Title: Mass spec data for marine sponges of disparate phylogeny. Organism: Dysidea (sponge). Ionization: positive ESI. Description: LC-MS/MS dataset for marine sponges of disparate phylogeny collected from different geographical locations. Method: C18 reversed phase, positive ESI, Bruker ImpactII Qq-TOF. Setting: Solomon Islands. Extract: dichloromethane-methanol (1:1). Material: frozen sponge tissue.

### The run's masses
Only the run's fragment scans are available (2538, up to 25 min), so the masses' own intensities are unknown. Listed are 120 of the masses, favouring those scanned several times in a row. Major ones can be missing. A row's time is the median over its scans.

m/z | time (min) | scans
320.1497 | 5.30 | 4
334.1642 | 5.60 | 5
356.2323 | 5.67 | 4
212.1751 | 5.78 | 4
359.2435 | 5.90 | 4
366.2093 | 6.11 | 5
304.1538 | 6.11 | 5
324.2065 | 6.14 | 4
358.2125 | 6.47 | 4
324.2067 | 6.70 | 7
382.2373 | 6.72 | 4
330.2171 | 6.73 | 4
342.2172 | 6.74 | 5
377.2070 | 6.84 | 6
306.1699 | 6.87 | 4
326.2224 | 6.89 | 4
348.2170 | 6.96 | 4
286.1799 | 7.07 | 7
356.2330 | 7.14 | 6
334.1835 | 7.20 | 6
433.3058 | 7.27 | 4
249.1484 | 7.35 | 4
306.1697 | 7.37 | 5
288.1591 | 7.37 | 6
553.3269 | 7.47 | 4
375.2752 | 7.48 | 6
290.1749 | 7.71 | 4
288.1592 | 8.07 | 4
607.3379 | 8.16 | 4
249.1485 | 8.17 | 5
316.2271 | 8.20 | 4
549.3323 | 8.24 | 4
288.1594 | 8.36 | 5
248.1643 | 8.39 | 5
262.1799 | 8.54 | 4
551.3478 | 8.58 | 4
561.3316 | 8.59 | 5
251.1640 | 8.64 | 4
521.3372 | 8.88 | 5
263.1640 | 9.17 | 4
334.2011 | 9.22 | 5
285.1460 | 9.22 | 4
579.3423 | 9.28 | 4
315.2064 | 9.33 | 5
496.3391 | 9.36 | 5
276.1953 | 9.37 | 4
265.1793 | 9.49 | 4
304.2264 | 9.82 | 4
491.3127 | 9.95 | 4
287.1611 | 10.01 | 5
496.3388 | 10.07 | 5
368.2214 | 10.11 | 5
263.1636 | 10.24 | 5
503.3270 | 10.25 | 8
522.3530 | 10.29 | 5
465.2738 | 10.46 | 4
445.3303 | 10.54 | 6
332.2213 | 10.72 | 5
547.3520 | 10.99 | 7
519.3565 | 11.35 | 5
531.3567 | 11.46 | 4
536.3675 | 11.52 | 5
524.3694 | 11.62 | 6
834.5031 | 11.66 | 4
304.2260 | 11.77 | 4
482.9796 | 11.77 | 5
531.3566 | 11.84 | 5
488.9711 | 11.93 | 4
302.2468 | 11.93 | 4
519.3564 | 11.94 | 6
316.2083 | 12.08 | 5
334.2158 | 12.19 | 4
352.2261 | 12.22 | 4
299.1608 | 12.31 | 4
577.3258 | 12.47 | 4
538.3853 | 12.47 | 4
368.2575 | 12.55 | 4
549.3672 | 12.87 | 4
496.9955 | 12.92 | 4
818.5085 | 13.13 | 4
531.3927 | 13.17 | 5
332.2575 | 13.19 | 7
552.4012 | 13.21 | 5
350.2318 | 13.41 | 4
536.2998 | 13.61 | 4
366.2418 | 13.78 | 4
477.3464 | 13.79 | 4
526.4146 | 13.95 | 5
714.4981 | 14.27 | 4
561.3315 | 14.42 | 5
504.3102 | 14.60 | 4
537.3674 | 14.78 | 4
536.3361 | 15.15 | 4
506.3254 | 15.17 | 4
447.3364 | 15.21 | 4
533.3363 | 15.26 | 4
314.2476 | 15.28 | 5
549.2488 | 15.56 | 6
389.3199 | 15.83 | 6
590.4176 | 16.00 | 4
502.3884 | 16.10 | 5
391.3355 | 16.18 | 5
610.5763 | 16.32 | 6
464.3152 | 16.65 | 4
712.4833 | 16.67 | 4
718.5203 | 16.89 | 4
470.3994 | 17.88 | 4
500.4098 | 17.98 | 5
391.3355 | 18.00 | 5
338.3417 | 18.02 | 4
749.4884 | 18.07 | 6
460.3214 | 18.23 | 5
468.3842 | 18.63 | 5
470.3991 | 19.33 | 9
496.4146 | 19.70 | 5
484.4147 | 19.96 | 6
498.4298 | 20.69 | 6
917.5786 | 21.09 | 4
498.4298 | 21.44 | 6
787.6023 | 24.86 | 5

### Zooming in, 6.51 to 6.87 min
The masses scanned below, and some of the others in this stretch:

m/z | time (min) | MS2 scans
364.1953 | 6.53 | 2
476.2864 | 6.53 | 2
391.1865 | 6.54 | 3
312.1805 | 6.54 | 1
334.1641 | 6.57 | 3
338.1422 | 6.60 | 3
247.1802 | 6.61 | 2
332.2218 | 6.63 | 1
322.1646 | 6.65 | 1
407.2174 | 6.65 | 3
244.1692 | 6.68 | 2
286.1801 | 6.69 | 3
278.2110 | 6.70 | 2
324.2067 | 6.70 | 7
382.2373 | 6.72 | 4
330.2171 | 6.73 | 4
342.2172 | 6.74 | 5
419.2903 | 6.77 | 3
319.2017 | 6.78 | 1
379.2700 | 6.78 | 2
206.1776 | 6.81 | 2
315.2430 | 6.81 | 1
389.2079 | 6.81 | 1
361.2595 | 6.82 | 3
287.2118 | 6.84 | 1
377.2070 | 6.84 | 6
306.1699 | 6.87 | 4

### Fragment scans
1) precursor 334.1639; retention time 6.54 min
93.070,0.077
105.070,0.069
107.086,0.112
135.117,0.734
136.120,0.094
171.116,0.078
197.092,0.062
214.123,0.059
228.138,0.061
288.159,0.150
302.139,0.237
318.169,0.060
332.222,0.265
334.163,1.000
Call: Ion C18H24NO5+, likely [M+H]+ of C18H23NO5; structure open.
Assigned peaks: 93.070 C7H9+ | 105.070 C8H9+ | 107.086 C8H11+ | 171.116 C13H15+ loss of C5H9NO5 | 214.123 C14H16NO+ loss of C4H8O4 | 228.138 C15H18NO+ loss of C3H6O4 | 288.159 C17H22NO3+ loss of CH2O2 | 302.139 C17H20NO4+ loss of CH4O | 334.163 C18H24NO5+ precursor

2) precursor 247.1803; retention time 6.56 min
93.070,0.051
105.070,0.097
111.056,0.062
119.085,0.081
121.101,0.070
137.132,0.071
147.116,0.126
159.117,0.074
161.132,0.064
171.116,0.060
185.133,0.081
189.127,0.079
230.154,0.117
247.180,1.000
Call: Best ion formula, uncertain: C15H23N2O+. A better scan would help confirm this.
Assigned peaks: 93.070 C7H9+ loss of C8H14N2O | 105.070 C8H9+ loss of C7H14N2O | 111.056 C5H7N2O+ loss of C10H16 | 119.085 C9H11+ loss of C6H12N2O | 137.132 C10H17+ loss of C5H6N2O | 147.116 C11H15+ loss of C4H8N2O | 159.117 C12H15+ loss of C3H8N2O | 161.132 C12H17+ loss of C3H6N2O | 171.116 C13H15+ loss of C2H8N2O | 185.133 C14H17+ loss of CH6N2O | 189.127 C13H17O+ loss of C2H6N2 | 230.154 C15H20NO+ loss of NH3 | 247.180 C15H23N2O+ precursor

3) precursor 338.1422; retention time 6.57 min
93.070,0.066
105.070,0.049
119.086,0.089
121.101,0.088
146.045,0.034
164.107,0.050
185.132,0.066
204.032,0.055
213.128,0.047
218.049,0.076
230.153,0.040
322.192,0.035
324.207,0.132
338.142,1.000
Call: Low-mass fragments fit 164.107 C10H14NO+, 119.086 C9H11+, 105.070 C8H9+, 93.070 C7H9+. No confident formula. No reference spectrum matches.

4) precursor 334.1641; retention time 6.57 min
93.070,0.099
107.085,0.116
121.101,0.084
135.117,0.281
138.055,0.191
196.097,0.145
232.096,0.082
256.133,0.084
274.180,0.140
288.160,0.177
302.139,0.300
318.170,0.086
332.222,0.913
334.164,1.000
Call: Ion C18H24NO5+, likely [M+H]+ of C18H23NO5; structure open.
Assigned peaks: 93.070 C7H9+ | 107.085 C8H11+ | 138.055 C7H8NO2+ loss of C11H16O3 | 196.097 C10H14NO3+ loss of C8H10O2 | 232.096 C13H14NO3+ loss of C5H10O2 | 256.133 C16H18NO2+ loss of C2H6O3 | 288.160 C17H22NO3+ loss of CH2O2 | 302.139 C17H20NO4+ loss of CH4O | 334.164 C18H24NO5+ precursor

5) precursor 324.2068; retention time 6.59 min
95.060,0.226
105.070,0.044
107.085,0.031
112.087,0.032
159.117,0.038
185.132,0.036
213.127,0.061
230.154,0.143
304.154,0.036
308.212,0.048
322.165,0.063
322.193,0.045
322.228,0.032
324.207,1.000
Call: Composition C20H26N3O+; not identified further.
Assigned peaks: 95.060 C5H7N2+ | 105.070 C8H9+ | 107.085 C8H11+ | 112.087 C5H10N3+ | 159.117 C12H15+ loss of C8H11N3O | 185.132 C14H17+ loss of C6H9N3O | 213.127 C15H17O+ loss of C5H9N3 | 230.154 C15H20NO+ loss of C5H6N2 | 324.207 C20H26N3O+ precursor

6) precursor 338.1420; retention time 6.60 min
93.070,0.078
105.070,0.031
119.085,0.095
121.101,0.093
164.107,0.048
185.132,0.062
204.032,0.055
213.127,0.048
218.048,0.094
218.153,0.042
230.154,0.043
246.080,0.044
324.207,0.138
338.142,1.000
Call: Low-mass fragments fit 164.107 C10H14NO+, 119.085 C9H11+, 105.070 C8H9+, 93.070 C7H9+. No confident formula. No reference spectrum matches.

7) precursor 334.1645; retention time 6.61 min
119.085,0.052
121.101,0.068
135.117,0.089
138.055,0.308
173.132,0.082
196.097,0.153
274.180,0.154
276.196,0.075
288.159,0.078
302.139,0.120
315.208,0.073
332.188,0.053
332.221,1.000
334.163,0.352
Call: Ion C18H24NO5+, likely [M+H]+ of C18H23NO5; structure open.

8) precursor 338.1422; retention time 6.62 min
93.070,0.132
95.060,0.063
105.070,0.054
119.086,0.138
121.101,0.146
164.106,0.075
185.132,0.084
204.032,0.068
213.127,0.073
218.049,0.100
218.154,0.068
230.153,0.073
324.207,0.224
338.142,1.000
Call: Low-mass fragments fit 119.086 C9H11+, 105.070 C8H9+, 95.060 C5H7N2+, 93.070 C7H9+. No confident formula. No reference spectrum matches.

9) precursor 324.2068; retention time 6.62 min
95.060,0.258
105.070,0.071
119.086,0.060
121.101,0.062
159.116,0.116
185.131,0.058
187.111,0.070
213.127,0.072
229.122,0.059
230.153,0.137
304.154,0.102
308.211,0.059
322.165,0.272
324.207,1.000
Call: Composition C20H26N3O+; not identified further. A better scan would help confirm this.
Assigned peaks: 95.060 C5H7N2+ | 105.070 C8H9+ | 119.086 C9H11+ | 159.116 C12H15+ loss of C8H11N3O | 187.111 C13H15O+ loss of C7H11N3 | 213.127 C15H17O+ loss of C5H9N3 | 230.153 C15H20NO+ loss of C5H6N2 | 324.207 C20H26N3O+ precursor

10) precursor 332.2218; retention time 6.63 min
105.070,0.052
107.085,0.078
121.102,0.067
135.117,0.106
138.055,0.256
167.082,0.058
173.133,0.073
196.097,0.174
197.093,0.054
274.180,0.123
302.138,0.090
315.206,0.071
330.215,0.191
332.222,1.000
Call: Best ion formula, uncertain: C20H30NO3+.
Assigned peaks: 105.070 C8H9+ | 107.085 C8H11+ | 138.055 C7H8NO2+ loss of C13H22O | 173.133 C13H17+ loss of C7H13NO3 | 196.097 C10H14NO3+ loss of C10H16 | 274.180 C17H24NO2+ loss of C3H6O

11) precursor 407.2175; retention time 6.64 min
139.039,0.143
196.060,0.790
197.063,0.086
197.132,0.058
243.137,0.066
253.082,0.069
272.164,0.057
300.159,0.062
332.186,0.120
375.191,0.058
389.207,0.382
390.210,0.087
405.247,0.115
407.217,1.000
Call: Likely metal adduct ion.

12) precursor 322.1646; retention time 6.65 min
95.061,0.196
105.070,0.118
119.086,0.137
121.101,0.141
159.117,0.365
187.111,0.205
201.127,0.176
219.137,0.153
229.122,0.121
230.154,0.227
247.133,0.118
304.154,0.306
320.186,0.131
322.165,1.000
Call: Composition C17H24NO5+; not identified further.
Assigned peaks: 105.070 C8H9+ | 119.086 C9H11+ | 159.117 C12H15+ loss of C5H9NO5 | 187.111 C13H15O+ loss of C4H9NO4 | 201.127 C14H17O+ loss of C3H7NO4 | 219.137 C14H19O2+ loss of C3H5NO3 | 229.122 C15H17O2+ loss of C2H7NO3 | 230.154 C15H20NO+ loss of C2H4O4 | 247.133 C15H19O3+ loss of C2H5NO2 | 304.154 C17H22NO4+ loss of H2O | 322.165 C17H24NO5+ precursor

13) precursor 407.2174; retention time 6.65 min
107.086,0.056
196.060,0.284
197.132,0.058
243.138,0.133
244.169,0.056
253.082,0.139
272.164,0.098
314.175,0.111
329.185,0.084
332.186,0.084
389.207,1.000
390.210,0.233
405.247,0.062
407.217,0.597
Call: Likely metal adduct ion.

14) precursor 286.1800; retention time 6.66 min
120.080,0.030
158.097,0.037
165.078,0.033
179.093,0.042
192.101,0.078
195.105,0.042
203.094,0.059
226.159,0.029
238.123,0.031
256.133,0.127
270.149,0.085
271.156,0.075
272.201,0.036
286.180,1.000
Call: Composition C18H24NO2+; not identified further.
Assigned peaks: 120.080 C8H10N+ loss of C10H14O2 | 158.097 C11H12N+ loss of C7H12O2 | 165.078 C9H11NO2+• | 179.093 C10H13NO2+• | 192.101 C11H14NO2+ loss of C7H10 | 195.105 C14H13N+• | 203.094 C12H13NO2+• | 226.159 C16H20N+ loss of C2H4O2 | 238.123 C16H16NO+ | 256.133 C16H18NO2+ loss of C2H6 | 270.149 C17H20NO2+ loss of CH4 | 271.156 C17H21NO2+• | 286.180 C18H24NO2+ precursor

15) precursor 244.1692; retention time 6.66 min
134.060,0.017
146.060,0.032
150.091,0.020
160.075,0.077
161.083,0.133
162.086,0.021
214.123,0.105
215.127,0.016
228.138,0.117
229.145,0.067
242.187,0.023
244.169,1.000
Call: Ion C16H22NO+, likely [M+H]+ of C16H21NO; structure open.
Assigned peaks: 134.060 C8H8NO+ loss of C8H14 | 146.060 C9H8NO+ loss of C7H14 | 150.091 C9H12NO+ loss of C7H10 | 160.075 C10H10NO+ loss of C6H12 | 161.083 C10H11NO+• | 214.123 C14H16NO+ loss of C2H6 | 228.138 C15H18NO+ loss of CH4 | 229.145 C15H19NO+• | 244.169 C16H22NO+ precursor

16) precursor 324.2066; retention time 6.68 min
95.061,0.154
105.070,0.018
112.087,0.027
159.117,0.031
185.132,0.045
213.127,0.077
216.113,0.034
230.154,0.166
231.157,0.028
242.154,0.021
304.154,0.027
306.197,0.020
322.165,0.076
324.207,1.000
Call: Composition C20H26N3O+; not identified further.
Assigned peaks: 95.061 C5H7N2+ | 105.070 C8H9+ | 112.087 C5H10N3+ | 159.117 C12H15+ loss of C8H11N3O | 185.132 C14H17+ loss of C6H9N3O | 213.127 C15H17O+ loss of C5H9N3 | 216.113 C12H14N3O+ loss of C8H12 | 230.154 C15H20NO+ loss of C5H6N2 | 242.154 C16H20NO+ loss of C4H6N2 | 306.197 C20H24N3+ loss of H2O | 324.207 C20H26N3O+ precursor

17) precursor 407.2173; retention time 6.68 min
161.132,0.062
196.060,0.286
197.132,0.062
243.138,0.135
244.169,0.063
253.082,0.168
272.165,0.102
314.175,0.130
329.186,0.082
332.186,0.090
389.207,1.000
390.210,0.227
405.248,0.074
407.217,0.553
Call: Likely metal adduct ion.

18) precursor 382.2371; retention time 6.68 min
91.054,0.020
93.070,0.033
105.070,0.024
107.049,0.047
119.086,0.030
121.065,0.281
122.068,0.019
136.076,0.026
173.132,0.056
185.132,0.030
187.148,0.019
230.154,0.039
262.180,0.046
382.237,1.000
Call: Composition C24H32NO3+; not identified further.
Assigned peaks: 91.054 C7H7+ | 93.070 C7H9+ | 105.070 C8H9+ | 107.049 C7H7O+ | 119.086 C9H11+ | 121.065 C8H9O+ | 136.076 C8H10NO+ | 173.132 C13H17+ | 185.132 C14H17+ loss of C10H15NO3 | 187.148 C14H19+ loss of C10H13NO3 | 230.154 C15H20NO+ loss of C9H12O2 | 262.180 C16H24NO2+ loss of C8H8O | 382.237 C24H32NO3+ precursor

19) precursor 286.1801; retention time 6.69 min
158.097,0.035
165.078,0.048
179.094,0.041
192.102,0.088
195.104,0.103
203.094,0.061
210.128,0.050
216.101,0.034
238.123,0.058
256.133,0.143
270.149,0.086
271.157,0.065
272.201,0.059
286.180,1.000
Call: Composition C18H24NO2+; not identified further.
Assigned peaks: 158.097 C11H12N+ loss of C7H12O2 | 165.078 C9H11NO2+• | 179.094 C10H13NO2+• | 192.102 C11H14NO2+ loss of C7H10 | 195.104 C14H13N+• | 203.094 C12H13NO2+• | 210.128 C15H16N+ loss of C3H8O2 | 216.101 C13H14NO2+ loss of C5H10 | 238.123 C16H16NO+ | 256.133 C16H18NO2+ loss of C2H6 | 270.149 C17H20NO2+ loss of CH4 | 271.157 C17H21NO2+• | 286.180 C18H24NO2+ precursor

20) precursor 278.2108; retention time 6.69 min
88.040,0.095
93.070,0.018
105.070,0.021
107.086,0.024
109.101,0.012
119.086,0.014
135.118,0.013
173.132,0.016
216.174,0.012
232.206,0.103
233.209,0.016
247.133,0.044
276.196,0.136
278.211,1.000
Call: Ion C17H28NO2+, likely [M+H]+ of C17H27NO2; structure open.
Assigned peaks: 88.040 C3H6NO2+ loss of C14H22 | 93.070 C7H9+ loss of C10H19NO2 | 105.070 C8H9+ loss of C9H19NO2 | 107.086 C8H11+ loss of C9H17NO2 | 109.101 C8H13+ loss of C9H15NO2 | 119.086 C9H11+ loss of C8H17NO2 | 173.132 C13H17+ loss of C4H11NO2 | 216.174 C15H22N+ loss of C2H6O2 | 232.206 C16H26N+ loss of CH2O2 | 278.211 C17H28NO2+ precursor

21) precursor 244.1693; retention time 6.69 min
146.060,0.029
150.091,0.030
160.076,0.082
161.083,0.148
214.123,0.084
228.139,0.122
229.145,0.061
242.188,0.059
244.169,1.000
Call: Ion C16H22NO+, likely [M+H]+ of C16H21NO; structure open.
Assigned peaks: 146.060 C9H8NO+ loss of C7H14 | 150.091 C9H12NO+ loss of C7H10 | 160.076 C10H10NO+ loss of C6H12 | 161.083 C10H11NO+• | 214.123 C14H16NO+ loss of C2H6 | 228.139 C15H18NO+ loss of CH4 | 229.145 C15H19NO+• | 244.169 C16H22NO+ precursor

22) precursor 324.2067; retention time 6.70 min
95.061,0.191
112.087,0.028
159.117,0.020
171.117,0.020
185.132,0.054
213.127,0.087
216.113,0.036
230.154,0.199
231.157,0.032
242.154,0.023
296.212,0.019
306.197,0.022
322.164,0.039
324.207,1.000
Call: Composition C20H26N3O+; not identified further.
Assigned peaks: 95.061 C5H7N2+ | 112.087 C5H10N3+ | 159.117 C12H15+ loss of C8H11N3O | 171.117 C13H15+ loss of C7H11N3O | 185.132 C14H17+ loss of C6H9N3O | 213.127 C15H17O+ loss of C5H9N3 | 216.113 C12H14N3O+ loss of C8H12 | 230.154 C15H20NO+ loss of C5H6N2 | 242.154 C16H20NO+ loss of C4H6N2 | 296.212 C19H26N3+ loss of CO | 306.197 C20H24N3+ loss of H2O | 324.207 C20H26N3O+ precursor

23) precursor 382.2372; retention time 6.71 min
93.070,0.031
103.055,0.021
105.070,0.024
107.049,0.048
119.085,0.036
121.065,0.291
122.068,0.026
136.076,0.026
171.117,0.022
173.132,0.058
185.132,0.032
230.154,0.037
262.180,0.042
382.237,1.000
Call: Composition C24H32NO3+; not identified further.
Assigned peaks: 93.070 C7H9+ | 103.055 C8H7+ | 105.070 C8H9+ | 107.049 C7H7O+ | 119.085 C9H11+ | 121.065 C8H9O+ | 136.076 C8H10NO+ | 171.117 C13H15+ | 173.132 C13H17+ | 185.132 C14H17+ loss of C10H15NO3 | 230.154 C15H20NO+ loss of C9H12O2 | 262.180 C16H24NO2+ loss of C8H8O | 382.237 C24H32NO3+ precursor

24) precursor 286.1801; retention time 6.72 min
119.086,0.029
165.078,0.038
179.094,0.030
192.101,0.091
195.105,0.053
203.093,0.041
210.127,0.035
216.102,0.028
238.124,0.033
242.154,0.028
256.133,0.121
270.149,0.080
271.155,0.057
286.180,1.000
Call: Composition C18H24NO2+; not identified further.
Assigned peaks: 119.086 C9H11+ loss of C9H13NO2 | 165.078 C9H11NO2+• | 179.094 C10H13NO2+• | 192.101 C11H14NO2+ loss of C7H10 | 195.105 C14H13N+• | 203.093 C12H13NO2+• | 210.127 C15H16N+ loss of C3H8O2 | 216.102 C13H14NO2+ loss of C5H10 | 242.154 C16H20NO+ loss of C2H4O | 256.133 C16H18NO2+ loss of C2H6 | 270.149 C17H20NO2+ loss of CH4 | 271.155 C17H21NO2+• | 286.180 C18H24NO2+ precursor

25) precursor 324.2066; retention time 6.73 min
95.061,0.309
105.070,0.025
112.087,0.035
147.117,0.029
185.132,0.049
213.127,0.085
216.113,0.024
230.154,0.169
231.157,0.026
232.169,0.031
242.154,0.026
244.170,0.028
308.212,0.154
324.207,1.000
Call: Composition C20H26N3O+; not identified further.
Assigned peaks: 95.061 C5H7N2+ | 105.070 C8H9+ | 112.087 C5H10N3+ | 147.117 C11H15+ loss of C9H11N3O | 185.132 C14H17+ loss of C6H9N3O | 213.127 C15H17O+ loss of C5H9N3 | 216.113 C12H14N3O+ loss of C8H12 | 230.154 C15H20NO+ loss of C5H6N2 | 232.169 C15H22NO+ loss of C5H4N2 | 242.154 C16H20NO+ loss of C4H6N2 | 244.170 C16H22NO+ loss of C4H4N2

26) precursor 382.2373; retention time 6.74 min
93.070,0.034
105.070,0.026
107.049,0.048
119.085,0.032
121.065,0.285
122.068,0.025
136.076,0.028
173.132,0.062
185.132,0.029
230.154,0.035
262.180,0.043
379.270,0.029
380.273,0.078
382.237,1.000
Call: Composition C24H32NO3+; not identified further.
Assigned peaks: 93.070 C7H9+ | 105.070 C8H9+ | 107.049 C7H7O+ | 119.085 C9H11+ | 121.065 C8H9O+ | 136.076 C8H10NO+ | 173.132 C13H17+ | 185.132 C14H17+ loss of C10H15NO3 | 230.154 C15H20NO+ loss of C9H12O2 | 262.180 C16H24NO2+ loss of C8H8O | 382.237 C24H32NO3+ precursor

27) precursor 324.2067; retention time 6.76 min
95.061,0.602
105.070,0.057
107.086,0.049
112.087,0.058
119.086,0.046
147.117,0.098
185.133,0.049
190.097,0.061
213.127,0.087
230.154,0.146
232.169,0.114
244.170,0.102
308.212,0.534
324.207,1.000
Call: Best ion formula, uncertain: C20H26N3O+.
Assigned peaks: 95.061 C5H7N2+ | 105.070 C8H9+ | 107.086 C8H11+ | 112.087 C5H10N3+ | 119.086 C9H11+ | 147.117 C11H15+ loss of C9H11N3O | 185.133 C14H17+ loss of C6H9N3O | 190.097 C10H12N3O+ loss of C10H14 | 213.127 C15H17O+ loss of C5H9N3 | 230.154 C15H20NO+ loss of C5H6N2 | 232.169 C15H22NO+ loss of C5H4N2 | 244.170 C16H22NO+ loss of C4H4N2 | 324.207 C20H26N3O+ precursor

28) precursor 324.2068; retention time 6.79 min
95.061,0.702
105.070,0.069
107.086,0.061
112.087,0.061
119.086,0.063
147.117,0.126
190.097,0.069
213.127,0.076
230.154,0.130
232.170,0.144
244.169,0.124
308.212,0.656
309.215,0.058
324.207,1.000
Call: Best ion formula, uncertain: C20H26N3O+.
Assigned peaks: 95.061 C5H7N2+ | 105.070 C8H9+ | 107.086 C8H11+ | 112.087 C5H10N3+ | 119.086 C9H11+ | 147.117 C11H15+ loss of C9H11N3O | 190.097 C10H12N3O+ loss of C10H14 | 213.127 C15H17O+ loss of C5H9N3 | 230.154 C15H20NO+ loss of C5H6N2 | 232.170 C15H22NO+ loss of C5H4N2 | 244.169 C16H22NO+ loss of C4H4N2 | 324.207 C20H26N3O+ precursor

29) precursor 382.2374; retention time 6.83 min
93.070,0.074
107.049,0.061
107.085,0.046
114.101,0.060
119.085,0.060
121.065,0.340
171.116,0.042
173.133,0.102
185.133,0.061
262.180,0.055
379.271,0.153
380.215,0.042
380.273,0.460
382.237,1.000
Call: Composition C24H32NO3+; not identified further.
Assigned peaks: 93.070 C7H9+ | 107.049 C7H7O+ | 107.085 C8H11+ | 119.085 C9H11+ | 121.065 C8H9O+ | 171.116 C13H15+ | 173.133 C13H17+ | 185.133 C14H17+ loss of C10H15NO3 | 262.180 C16H24NO2+ loss of C8H8O | 382.237 C24H32NO3+ precursor

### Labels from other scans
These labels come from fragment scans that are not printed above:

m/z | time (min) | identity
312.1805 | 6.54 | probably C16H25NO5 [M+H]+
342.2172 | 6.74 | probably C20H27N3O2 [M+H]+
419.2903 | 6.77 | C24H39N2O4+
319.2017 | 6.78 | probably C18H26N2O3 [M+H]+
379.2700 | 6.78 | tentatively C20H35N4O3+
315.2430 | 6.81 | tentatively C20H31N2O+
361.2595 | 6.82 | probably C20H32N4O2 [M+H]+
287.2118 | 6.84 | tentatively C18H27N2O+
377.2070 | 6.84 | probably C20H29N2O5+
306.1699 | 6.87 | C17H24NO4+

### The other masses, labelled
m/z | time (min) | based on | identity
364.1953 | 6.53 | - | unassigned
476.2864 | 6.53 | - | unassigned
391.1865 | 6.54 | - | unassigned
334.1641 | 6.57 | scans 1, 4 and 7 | probably C18H23NO5 [M+H]+
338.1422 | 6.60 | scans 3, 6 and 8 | unassigned
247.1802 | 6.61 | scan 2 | tentatively C15H23N2O+
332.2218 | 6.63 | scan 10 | tentatively C20H30NO3+
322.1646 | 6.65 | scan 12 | C17H24NO5+
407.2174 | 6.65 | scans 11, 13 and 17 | probably a metal adduct ion
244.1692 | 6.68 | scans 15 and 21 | probably C16H21NO [M+H]+
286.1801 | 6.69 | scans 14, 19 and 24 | C18H24NO2+
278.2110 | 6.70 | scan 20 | probably C17H27NO2 [M+H]+
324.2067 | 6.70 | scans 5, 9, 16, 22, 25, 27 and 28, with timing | probably [M+H-H2O]+ of the molecule that gives 342.2172 (C20H27N3O2)
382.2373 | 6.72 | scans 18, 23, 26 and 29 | C24H32NO3+
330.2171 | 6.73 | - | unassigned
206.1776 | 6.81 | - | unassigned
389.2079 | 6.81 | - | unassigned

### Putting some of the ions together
- At 6.74 min, 2 masses probably come from one molecule, C20H27N3O2: 342.2172 [M+H]+ and 324.2067 [M+H-H2O]+.